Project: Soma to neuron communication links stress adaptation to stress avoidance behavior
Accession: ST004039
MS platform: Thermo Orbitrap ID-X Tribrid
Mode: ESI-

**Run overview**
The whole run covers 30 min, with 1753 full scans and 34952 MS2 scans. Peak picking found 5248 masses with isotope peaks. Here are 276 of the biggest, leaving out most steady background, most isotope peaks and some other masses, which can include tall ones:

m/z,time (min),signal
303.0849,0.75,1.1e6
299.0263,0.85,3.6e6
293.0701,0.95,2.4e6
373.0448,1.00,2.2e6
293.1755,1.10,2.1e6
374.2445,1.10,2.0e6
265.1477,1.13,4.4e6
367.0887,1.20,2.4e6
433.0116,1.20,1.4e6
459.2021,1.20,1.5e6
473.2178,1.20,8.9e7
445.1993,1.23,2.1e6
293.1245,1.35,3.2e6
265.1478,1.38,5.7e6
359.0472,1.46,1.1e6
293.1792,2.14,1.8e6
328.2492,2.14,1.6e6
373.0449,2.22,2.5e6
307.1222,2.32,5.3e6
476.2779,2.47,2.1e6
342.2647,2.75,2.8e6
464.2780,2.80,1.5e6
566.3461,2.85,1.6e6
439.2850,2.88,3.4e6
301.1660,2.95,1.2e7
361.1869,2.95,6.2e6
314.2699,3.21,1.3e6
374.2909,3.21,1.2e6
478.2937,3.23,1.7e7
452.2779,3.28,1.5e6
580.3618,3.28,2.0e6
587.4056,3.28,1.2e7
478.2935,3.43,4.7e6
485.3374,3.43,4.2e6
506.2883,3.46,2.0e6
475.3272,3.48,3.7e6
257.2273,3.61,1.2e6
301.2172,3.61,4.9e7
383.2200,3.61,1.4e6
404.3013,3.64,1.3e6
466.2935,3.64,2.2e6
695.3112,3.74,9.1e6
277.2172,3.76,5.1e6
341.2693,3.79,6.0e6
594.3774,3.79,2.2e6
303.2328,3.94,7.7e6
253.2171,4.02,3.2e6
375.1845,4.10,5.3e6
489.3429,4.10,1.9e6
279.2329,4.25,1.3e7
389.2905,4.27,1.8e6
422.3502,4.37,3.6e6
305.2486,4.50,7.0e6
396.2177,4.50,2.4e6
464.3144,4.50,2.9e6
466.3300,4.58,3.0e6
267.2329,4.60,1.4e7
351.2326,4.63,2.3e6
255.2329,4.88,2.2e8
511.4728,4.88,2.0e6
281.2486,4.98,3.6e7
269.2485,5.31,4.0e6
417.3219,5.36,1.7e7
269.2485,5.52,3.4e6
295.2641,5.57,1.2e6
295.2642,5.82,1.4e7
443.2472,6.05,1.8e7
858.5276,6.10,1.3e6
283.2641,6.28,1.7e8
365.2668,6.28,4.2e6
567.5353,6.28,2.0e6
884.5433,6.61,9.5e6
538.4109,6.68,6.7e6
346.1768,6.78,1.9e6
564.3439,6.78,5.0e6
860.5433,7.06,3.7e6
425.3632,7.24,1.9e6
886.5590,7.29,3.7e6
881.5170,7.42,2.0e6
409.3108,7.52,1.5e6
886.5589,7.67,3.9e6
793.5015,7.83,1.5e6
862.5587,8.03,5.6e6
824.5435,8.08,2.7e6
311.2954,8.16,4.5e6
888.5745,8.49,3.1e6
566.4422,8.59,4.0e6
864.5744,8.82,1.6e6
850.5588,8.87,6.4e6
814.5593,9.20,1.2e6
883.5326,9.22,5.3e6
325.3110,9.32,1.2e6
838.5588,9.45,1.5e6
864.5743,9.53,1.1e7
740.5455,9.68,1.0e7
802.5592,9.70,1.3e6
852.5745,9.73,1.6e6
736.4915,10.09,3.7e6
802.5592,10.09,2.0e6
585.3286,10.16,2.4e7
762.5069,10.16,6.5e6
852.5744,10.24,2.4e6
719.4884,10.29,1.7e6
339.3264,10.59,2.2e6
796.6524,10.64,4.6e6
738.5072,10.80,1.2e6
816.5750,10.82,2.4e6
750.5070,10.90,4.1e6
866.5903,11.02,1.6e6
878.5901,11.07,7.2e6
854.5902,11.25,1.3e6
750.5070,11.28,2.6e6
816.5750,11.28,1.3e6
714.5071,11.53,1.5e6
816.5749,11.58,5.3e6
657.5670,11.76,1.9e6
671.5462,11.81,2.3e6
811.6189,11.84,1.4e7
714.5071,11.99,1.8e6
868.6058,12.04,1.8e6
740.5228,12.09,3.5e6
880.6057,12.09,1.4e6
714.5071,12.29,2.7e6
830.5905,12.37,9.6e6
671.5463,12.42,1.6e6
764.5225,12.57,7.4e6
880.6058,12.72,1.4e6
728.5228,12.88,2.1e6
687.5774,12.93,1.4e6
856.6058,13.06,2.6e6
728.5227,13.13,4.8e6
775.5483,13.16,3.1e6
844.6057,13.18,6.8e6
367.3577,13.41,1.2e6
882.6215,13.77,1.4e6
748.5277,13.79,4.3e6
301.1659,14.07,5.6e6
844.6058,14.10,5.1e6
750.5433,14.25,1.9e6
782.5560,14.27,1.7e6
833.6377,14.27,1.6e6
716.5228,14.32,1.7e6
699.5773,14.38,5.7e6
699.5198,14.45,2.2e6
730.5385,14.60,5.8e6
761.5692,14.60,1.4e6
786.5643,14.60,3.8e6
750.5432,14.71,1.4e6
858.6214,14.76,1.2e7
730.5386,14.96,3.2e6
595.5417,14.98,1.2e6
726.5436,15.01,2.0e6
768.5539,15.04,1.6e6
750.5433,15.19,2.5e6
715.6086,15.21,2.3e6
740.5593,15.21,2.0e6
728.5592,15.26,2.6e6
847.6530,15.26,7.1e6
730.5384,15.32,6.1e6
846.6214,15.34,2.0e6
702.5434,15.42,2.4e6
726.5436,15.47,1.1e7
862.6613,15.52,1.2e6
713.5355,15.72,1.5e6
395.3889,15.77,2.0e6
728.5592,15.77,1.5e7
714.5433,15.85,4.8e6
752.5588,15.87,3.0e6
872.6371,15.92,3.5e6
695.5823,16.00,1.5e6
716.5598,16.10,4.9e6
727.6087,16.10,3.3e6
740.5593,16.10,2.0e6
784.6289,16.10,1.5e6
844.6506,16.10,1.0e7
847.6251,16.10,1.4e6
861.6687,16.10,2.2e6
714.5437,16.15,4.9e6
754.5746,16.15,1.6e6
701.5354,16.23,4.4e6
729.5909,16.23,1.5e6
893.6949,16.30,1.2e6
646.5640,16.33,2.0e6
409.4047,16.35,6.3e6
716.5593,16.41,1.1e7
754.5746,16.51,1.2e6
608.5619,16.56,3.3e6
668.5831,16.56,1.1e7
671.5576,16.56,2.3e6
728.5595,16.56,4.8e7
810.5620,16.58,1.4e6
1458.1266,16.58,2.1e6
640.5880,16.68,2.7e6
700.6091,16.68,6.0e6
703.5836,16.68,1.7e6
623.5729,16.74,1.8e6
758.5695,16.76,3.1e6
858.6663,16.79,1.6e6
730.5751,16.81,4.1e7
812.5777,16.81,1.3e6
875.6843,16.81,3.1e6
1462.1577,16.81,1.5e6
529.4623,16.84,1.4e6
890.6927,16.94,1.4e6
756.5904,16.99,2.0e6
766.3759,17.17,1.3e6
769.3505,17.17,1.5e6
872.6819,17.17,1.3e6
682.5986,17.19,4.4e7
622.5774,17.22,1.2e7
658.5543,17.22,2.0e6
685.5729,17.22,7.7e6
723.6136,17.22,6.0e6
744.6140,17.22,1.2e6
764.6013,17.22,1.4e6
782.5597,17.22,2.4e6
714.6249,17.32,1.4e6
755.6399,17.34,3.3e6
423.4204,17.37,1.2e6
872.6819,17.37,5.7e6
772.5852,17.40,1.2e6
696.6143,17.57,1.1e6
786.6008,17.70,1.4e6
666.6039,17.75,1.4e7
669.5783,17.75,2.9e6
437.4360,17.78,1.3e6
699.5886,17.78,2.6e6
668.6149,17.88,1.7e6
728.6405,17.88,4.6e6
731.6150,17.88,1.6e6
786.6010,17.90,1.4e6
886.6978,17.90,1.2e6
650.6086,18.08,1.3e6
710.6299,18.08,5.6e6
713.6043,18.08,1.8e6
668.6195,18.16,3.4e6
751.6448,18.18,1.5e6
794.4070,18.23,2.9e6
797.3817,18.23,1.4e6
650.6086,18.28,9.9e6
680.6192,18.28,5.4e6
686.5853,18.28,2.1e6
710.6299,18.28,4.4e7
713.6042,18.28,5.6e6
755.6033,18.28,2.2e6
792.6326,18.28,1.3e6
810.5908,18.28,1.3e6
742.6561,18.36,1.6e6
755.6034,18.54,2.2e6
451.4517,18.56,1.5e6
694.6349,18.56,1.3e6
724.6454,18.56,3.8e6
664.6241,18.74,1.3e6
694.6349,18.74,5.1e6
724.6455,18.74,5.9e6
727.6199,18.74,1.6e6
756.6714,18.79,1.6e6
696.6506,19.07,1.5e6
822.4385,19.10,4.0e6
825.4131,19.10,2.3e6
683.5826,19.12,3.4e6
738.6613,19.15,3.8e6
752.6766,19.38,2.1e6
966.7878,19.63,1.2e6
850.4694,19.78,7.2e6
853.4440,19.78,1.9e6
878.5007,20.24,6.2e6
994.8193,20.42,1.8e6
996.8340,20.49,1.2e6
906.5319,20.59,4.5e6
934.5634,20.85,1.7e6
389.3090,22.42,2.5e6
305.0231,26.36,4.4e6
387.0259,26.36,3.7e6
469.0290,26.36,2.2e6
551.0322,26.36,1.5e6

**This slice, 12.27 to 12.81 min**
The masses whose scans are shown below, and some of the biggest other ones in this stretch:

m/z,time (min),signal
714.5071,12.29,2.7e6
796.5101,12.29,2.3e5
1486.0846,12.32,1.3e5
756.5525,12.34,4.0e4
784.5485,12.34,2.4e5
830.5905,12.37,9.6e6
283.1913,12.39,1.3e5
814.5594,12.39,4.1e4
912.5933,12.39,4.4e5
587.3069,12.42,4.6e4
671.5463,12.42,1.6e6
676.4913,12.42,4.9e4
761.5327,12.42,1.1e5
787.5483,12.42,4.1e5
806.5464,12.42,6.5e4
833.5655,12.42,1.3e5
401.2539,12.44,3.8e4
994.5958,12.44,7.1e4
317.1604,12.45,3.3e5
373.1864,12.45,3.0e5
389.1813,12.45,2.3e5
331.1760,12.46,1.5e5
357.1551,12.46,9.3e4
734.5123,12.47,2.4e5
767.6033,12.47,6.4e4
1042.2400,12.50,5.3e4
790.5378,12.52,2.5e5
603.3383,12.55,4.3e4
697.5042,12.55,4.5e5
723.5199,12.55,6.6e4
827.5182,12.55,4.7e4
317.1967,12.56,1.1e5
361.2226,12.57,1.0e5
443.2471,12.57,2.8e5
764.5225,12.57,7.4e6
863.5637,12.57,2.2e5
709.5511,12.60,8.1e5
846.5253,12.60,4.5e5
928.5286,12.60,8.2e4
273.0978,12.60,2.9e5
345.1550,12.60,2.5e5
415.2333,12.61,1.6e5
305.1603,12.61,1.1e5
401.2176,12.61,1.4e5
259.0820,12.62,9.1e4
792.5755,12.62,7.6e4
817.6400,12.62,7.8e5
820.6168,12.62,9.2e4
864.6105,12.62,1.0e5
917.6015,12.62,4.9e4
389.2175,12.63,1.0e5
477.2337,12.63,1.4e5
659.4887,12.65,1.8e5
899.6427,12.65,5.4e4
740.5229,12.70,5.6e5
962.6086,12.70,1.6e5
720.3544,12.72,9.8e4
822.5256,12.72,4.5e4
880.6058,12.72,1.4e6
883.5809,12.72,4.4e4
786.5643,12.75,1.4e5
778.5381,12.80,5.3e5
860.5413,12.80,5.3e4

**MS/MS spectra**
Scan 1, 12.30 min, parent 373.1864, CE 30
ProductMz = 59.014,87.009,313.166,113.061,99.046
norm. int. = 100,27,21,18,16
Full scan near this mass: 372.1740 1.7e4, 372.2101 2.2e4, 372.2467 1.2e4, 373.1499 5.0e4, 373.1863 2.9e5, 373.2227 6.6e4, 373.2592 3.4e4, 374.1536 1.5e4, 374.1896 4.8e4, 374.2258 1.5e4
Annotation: Ion formula C18H29O8-; adduct and structure open. Confidence 0.98.
Assigned peaks:
- 59.014 = C2H3O2-
- 87.009 = C3H3O3-
- 99.046 = C5H7O2-
- 113.061 = C6H9O2-
- 313.166 = C16H25O6-

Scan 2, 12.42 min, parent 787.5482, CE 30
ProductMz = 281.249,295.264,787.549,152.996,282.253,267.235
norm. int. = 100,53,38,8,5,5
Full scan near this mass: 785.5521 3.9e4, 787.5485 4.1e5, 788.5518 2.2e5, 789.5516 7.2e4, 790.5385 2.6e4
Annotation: PG 18:1_19:1, C43H81O10P, [M-H]-; phosphatidylglycerol (or its isomer BMP) by its class-specific fragments.
Assigned peaks:
- 152.996 = C3H6O5P-
- 281.249 = C18H33O2-
- 295.264 = C19H35O2-
- 787.549 = C43H80O10P- (precursor)

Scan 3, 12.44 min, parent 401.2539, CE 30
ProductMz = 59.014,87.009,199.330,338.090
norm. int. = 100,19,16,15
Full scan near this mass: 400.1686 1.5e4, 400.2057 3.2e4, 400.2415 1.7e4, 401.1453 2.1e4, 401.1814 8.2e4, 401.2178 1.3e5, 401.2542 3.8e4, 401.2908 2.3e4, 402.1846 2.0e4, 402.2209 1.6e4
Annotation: Ion formula C21H37O7-; adduct and structure open. Confidence 0.91. The spectrum may be mixed.
Assigned peaks:
- 59.014 = C2H3O2-
- 87.009 = C3H3O3-

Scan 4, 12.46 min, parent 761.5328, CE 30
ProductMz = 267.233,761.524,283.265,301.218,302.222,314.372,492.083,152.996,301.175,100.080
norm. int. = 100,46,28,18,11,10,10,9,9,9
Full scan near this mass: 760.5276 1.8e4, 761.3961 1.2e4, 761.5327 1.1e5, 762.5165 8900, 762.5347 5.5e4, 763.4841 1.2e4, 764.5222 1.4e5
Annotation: The fragments point to phosphatidylglycerol (or its isomer BMP): PG 17:1_18:0, C41H79O10P, [M-H]-.
Assigned peaks:
- 152.996 = C3H6O5P-
- 267.233 = C17H31O2-
- 283.265 = C18H35O2-
- 301.218 = C20H29O2-

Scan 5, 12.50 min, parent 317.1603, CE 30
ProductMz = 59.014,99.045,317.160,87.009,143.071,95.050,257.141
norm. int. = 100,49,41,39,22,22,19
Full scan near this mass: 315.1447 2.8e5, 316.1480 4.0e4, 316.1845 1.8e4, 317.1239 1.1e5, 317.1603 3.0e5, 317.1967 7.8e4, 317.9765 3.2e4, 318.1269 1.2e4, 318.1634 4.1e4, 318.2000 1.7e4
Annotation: Ion formula C15H25O7-; adduct and structure open. Confidence 0.92.
Assigned peaks:
- 59.014 = C2H3O2-
- 87.009 = C3H3O3-
- 95.050 = C6H7O-
- 99.045 = C5H7O2-
- 143.071 = C7H11O3-
- 317.160 = C15H25O7- (precursor)

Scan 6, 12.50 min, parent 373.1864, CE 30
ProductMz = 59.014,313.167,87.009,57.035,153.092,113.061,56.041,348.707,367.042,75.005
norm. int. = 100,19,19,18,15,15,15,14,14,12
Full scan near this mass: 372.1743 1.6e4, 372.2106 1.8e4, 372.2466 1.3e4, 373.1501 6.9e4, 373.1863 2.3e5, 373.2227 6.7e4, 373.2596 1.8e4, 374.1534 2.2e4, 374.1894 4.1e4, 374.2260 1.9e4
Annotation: Ion formula C18H29O8-; adduct and structure open. Confidence 0.98.
Assigned peaks:
- 57.035 = C3H5O-
- 59.014 = C2H3O2-
- 87.009 = C3H3O3-
- 113.061 = C6H9O2-
- 153.092 = C9H13O2-

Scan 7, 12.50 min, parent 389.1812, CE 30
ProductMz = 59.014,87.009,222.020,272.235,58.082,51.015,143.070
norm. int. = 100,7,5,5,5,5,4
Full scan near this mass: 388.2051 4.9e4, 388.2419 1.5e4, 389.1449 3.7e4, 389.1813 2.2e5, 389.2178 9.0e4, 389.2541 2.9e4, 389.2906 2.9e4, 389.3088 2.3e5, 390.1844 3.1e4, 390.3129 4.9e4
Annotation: Ion formula C18H29O9-; adduct and structure open. Confidence 0.98.
Assigned peaks:
- 59.014 = C2H3O2-
- 87.009 = C3H3O3-

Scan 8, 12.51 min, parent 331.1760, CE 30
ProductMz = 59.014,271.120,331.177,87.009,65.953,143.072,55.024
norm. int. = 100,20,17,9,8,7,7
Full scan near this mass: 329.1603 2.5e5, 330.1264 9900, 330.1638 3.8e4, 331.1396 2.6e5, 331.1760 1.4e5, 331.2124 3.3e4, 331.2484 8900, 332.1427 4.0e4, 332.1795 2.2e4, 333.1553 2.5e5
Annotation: Ion formula C16H27O7-; adduct and structure open. Confidence 0.98.
Assigned peaks:
- 59.014 = C2H3O2-
- 87.009 = C3H3O3-
- 143.072 = C7H11O3-
- 331.177 = C16H27O7- (precursor)

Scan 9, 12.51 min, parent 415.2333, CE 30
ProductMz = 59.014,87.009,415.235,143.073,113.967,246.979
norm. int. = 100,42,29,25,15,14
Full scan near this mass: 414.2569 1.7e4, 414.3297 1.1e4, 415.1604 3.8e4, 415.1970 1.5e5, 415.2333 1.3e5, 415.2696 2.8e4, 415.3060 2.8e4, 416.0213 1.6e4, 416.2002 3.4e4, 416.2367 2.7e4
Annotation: Ion formula C21H35O8-; adduct and structure open. Confidence 0.91.
Assigned peaks:
- 59.014 = C2H3O2-
- 87.009 = C3H3O3-
- 415.235 = C21H35O8- (precursor)

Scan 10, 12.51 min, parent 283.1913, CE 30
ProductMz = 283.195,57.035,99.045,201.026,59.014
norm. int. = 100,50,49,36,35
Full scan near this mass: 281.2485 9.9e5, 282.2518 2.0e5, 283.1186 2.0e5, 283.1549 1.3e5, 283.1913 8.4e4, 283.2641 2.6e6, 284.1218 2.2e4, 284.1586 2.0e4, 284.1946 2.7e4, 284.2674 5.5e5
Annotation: Ion formula C16H27O4-; adduct and structure open. Confidence 0.92.
Assigned peaks:
- 57.035 = C3H5O-
- 59.014 = C2H3O2-
- 99.045 = C5H7O2-

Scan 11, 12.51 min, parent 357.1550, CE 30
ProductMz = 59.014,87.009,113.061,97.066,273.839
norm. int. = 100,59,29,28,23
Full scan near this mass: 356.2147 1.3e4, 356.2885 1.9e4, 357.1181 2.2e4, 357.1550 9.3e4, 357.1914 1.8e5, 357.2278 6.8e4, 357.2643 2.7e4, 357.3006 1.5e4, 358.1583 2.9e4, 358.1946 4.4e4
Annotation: Ion formula C17H25O8-; adduct and structure open. Confidence 0.98.
Assigned peaks:
- 59.014 = C2H3O2-
- 87.009 = C3H3O3-
- 97.066 = C6H9O-
- 113.061 = C6H9O2-

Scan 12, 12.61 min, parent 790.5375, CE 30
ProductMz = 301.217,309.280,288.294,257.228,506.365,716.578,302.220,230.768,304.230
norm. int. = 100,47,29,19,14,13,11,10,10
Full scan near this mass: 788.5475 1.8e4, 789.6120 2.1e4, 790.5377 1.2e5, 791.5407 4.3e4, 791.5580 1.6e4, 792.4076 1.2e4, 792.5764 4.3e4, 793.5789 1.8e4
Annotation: Ion C45H77NO8P-, likely [M-H]- of C45H78NO8P; structure open. Confidence 0.96. Likely class: Glycerophospholipids.
Assigned peaks:
- 257.228 = C19H29-
- 301.217 = C20H29O2-
- 309.280 = C20H37O2-
- 506.365 = C33H48NO3-

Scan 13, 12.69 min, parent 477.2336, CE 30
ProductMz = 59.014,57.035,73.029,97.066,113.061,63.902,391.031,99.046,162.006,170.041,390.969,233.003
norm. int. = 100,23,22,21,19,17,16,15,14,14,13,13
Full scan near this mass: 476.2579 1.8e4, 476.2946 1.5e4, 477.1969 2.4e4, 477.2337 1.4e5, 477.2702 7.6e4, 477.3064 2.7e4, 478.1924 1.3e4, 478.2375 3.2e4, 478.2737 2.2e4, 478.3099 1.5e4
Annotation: Best ion formula, uncertain: C22H37O11-. Confidence 0.68.
Assigned peaks:
- 57.035 = C3H5O-
- 59.014 = C2H3O2-
- 73.029 = C3H5O2-
- 97.066 = C6H9O-
- 99.046 = C5H7O2-
- 113.061 = C6H9O2-

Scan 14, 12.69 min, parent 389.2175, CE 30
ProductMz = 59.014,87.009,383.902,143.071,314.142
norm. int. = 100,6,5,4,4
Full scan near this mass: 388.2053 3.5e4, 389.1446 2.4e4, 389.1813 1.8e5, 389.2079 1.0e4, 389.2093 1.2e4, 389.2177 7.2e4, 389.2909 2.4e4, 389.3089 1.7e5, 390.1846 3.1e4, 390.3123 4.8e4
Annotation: Ion formula C19H33O8-; adduct and structure open. Confidence 0.95.
Assigned peaks:
- 59.014 = C2H3O2-
- 87.009 = C3H3O3-
- 143.071 = C7H11O3-

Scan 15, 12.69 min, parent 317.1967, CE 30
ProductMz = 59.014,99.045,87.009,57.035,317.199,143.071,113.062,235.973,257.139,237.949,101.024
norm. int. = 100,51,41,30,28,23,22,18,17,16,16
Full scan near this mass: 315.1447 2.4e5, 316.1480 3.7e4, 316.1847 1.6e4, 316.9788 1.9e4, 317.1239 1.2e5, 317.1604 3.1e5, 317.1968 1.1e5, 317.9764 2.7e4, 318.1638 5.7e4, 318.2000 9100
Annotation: Ion formula C16H29O6-; adduct and structure open. Confidence 0.98.
Assigned peaks:
- 57.035 = C3H5O-
- 59.014 = C2H3O2-
- 87.009 = C3H3O3-
- 99.045 = C5H7O2-
- 101.024 = C4H5O3-
- 113.062 = C6H9O2-
- 143.071 = C7H11O3-
- 257.139 = C13H21O5-
- 317.199 = C16H29O6- (precursor)

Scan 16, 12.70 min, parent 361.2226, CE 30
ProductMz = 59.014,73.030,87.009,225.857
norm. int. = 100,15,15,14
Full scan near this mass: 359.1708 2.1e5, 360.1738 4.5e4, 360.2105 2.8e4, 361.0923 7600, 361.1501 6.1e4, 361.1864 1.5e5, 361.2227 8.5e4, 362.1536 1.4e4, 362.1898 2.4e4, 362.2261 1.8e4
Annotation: Ion formula C18H33O7-; adduct and structure open. Confidence 0.97.
Assigned peaks:
- 59.014 = C2H3O2-
- 73.030 = C3H5O2-
- 87.009 = C3H3O3-

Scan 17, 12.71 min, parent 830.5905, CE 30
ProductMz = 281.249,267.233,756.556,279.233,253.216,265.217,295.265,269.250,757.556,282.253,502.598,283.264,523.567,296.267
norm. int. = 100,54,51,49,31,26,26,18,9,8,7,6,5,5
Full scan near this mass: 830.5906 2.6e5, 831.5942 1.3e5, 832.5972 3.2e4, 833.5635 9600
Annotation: Fragments are those of a phosphatidylcholine. Mass fits PC 35:2, C43H82NO8P, as [M+CH3COO]-.
Assigned peaks:
- 265.217 = C17H29O2-
- 267.233 = C17H31O2-
- 279.233 = C18H31O2-
- 281.249 = C18H33O2-
- 283.264 = C18H35O2-
- 756.556 = C42H79NO8P-

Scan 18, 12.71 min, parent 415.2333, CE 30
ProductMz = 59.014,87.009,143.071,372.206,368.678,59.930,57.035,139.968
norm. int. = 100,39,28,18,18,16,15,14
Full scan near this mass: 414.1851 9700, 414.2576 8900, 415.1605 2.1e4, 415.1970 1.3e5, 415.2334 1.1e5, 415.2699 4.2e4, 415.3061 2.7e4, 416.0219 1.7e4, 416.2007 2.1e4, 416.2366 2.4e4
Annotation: Ion formula C21H35O8-; adduct and structure open. Confidence 0.98.
Assigned peaks:
- 57.035 = C3H5O-
- 59.014 = C2H3O2-
- 87.009 = C3H3O3-
- 143.071 = C7H11O3-

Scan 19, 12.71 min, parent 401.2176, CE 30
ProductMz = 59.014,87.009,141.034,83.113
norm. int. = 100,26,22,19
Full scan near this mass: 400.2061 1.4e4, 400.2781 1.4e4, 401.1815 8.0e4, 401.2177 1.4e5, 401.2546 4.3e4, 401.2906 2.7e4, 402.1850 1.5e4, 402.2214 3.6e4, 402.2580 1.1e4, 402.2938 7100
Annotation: Ion formula C20H33O8-; adduct and structure open. Confidence 0.99.
Assigned peaks:
- 59.014 = C2H3O2-
- 87.009 = C3H3O3-

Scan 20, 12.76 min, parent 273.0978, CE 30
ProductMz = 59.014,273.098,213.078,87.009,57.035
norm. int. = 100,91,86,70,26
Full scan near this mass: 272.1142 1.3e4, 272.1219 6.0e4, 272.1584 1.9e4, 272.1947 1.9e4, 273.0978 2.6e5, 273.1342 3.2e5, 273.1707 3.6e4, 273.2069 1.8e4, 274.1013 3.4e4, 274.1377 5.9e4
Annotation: Ion formula C12H17O7-; adduct and structure open. Confidence 0.99.
Assigned peaks:
- 57.035 = C3H5O-
- 59.014 = C2H3O2-
- 87.009 = C3H3O3-
- 273.098 = C12H17O7- (precursor)

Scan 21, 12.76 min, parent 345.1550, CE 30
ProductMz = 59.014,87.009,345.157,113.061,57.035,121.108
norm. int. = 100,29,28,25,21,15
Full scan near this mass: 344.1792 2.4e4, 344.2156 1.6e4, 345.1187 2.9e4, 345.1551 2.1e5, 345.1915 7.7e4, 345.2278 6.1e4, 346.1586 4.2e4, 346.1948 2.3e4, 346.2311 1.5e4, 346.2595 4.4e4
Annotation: Ion formula C16H25O8-; adduct and structure open. Confidence 0.97.
Assigned peaks:
- 57.035 = C3H5O-
- 59.014 = C2H3O2-
- 87.009 = C3H3O3-
- 113.061 = C6H9O2-
- 345.157 = C16H25O8- (precursor)

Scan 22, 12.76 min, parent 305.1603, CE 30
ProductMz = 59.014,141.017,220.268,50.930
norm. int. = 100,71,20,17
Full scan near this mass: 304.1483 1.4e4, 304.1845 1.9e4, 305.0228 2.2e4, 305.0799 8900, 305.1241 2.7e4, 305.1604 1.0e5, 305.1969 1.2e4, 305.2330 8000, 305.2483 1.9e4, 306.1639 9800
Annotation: Best ion formula, uncertain: C14H25O7-. This scan alone may not settle the call.

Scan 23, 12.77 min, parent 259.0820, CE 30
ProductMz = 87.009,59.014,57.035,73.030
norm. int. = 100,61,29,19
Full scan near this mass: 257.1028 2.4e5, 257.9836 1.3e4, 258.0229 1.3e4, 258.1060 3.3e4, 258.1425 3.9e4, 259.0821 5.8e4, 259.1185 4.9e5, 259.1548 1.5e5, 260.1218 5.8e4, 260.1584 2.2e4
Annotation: Ion formula C11H15O7-; adduct and structure open. Confidence 0.99.
Assigned peaks:
- 57.035 = C3H5O-
- 59.014 = C2H3O2-
- 73.030 = C3H5O2-
- 87.009 = C3H3O3-

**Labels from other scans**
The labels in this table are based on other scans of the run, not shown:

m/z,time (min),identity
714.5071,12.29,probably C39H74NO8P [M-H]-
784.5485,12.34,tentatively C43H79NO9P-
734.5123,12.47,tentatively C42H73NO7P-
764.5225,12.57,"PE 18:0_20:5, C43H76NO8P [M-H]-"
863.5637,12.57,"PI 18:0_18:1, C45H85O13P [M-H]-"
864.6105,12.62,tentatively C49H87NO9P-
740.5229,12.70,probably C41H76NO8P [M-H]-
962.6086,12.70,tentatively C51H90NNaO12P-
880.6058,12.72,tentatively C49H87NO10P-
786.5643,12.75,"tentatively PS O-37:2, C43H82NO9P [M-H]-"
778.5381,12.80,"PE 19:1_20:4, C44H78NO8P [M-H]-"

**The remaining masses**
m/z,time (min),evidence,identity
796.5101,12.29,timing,probably [M-H+CH3COONa]- of the molecule that gives 714.5071 (C39H74NO8P)
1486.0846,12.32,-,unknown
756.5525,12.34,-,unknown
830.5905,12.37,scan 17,"PC 35:2, C43H82NO8P [M+CH3COO]-"
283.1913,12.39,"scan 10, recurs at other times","C16H27O4- (perhaps background, or a peak's tail)"
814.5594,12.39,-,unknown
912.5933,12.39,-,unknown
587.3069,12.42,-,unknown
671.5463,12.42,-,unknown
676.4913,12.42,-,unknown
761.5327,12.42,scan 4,"PG 17:1_18:0 or its isomer BMP, C41H79O10P [M-H]-"
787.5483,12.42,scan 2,"PG 18:1_19:1 or its isomer BMP, C43H81O10P [M-H]-"
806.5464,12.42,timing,probably [M+Cl]- of the molecule that gives 830.5905 (PC 35:2)
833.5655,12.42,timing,probably [M+NO3]- of the molecule that gives 830.5905 (PC 35:2)
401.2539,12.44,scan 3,C21H37O7- (the spectrum may be mixed)
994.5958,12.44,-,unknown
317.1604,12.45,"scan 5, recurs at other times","C15H25O7- (perhaps background, or a peak's tail)"
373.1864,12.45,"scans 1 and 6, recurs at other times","C18H29O8- (perhaps background, or a peak's tail)"
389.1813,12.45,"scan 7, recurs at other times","C18H29O9- (perhaps background, or a peak's tail)"
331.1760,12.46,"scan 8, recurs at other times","C16H27O7- (perhaps background, or a peak's tail)"
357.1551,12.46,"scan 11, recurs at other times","C17H25O8- (perhaps background, or a peak's tail)"
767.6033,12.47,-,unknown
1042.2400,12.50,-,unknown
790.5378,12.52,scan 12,probably C45H78NO8P [M-H]-
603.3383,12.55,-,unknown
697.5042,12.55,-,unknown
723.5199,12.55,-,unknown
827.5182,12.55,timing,probably [M+NO3]- of the molecule that gives 764.5225 (PE 18:0_20:5)
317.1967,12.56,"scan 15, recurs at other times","C16H29O6- (perhaps background, or a peak's tail)"
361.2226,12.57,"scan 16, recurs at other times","C18H33O7- (perhaps background, or a peak's tail)"
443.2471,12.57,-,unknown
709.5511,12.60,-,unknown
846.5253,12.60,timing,probably [M-H+CH3COONa]- of the molecule that gives 764.5225 (PE 18:0_20:5)
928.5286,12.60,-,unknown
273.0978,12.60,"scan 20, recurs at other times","C12H17O7- (perhaps background, or a peak's tail)"
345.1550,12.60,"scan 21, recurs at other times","C16H25O8- (perhaps background, or a peak's tail)"
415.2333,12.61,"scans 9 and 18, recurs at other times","C21H35O8- (perhaps background, or a peak's tail)"
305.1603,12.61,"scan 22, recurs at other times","tentatively C14H25O7- (perhaps background, or a peak's tail)"
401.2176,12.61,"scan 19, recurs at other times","C20H33O8- (perhaps background, or a peak's tail)"
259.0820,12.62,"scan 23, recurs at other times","C11H15O7- (perhaps background, or a peak's tail)"
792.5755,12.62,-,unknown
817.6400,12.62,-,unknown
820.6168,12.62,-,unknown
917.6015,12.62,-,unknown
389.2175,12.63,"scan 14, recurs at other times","C19H33O8- (perhaps background, or a peak's tail)"
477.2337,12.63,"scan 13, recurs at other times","tentatively C22H37O11- (perhaps background, or a peak's tail)"
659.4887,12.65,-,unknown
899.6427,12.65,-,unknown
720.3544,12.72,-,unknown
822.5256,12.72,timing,probably [M-H+CH3COONa]- of the molecule that gives 740.5229 (C41H76NO8P)
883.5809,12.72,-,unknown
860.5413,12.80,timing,probably [M-H+CH3COONa]- of the molecule that gives 778.5381 (PE 19:1_20:4)

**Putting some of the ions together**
- At 12.29 min, 2 masses probably come from one molecule, C39H74NO8P: 714.5071 [M-H]- and 796.5101 [M-H+CH3COONa]-.
- At 12.37 min, 3 masses probably come from one molecule, PC 35:2 (C43H82NO8P): 830.5905 [M+CH3COO]-, 806.5464 [M+Cl]- and 833.5655 [M+NO3]-.
- At 12.57 min, 3 masses probably come from one molecule, PE 18:0_20:5 (C43H76NO8P): 764.5225 [M-H]-, 827.5182 [M+NO3]- and 846.5253 [M-H+CH3COONa]-.
- At 12.70 min, 2 masses probably come from one molecule, C41H76NO8P: 740.5229 [M-H]- and 822.5256 [M-H+CH3COONa]-.
- At 12.80 min, 2 masses probably come from one molecule, PE 19:1_20:4 (C44H78NO8P): 778.5381 [M-H]- and 860.5413 [M-H+CH3COONa]-.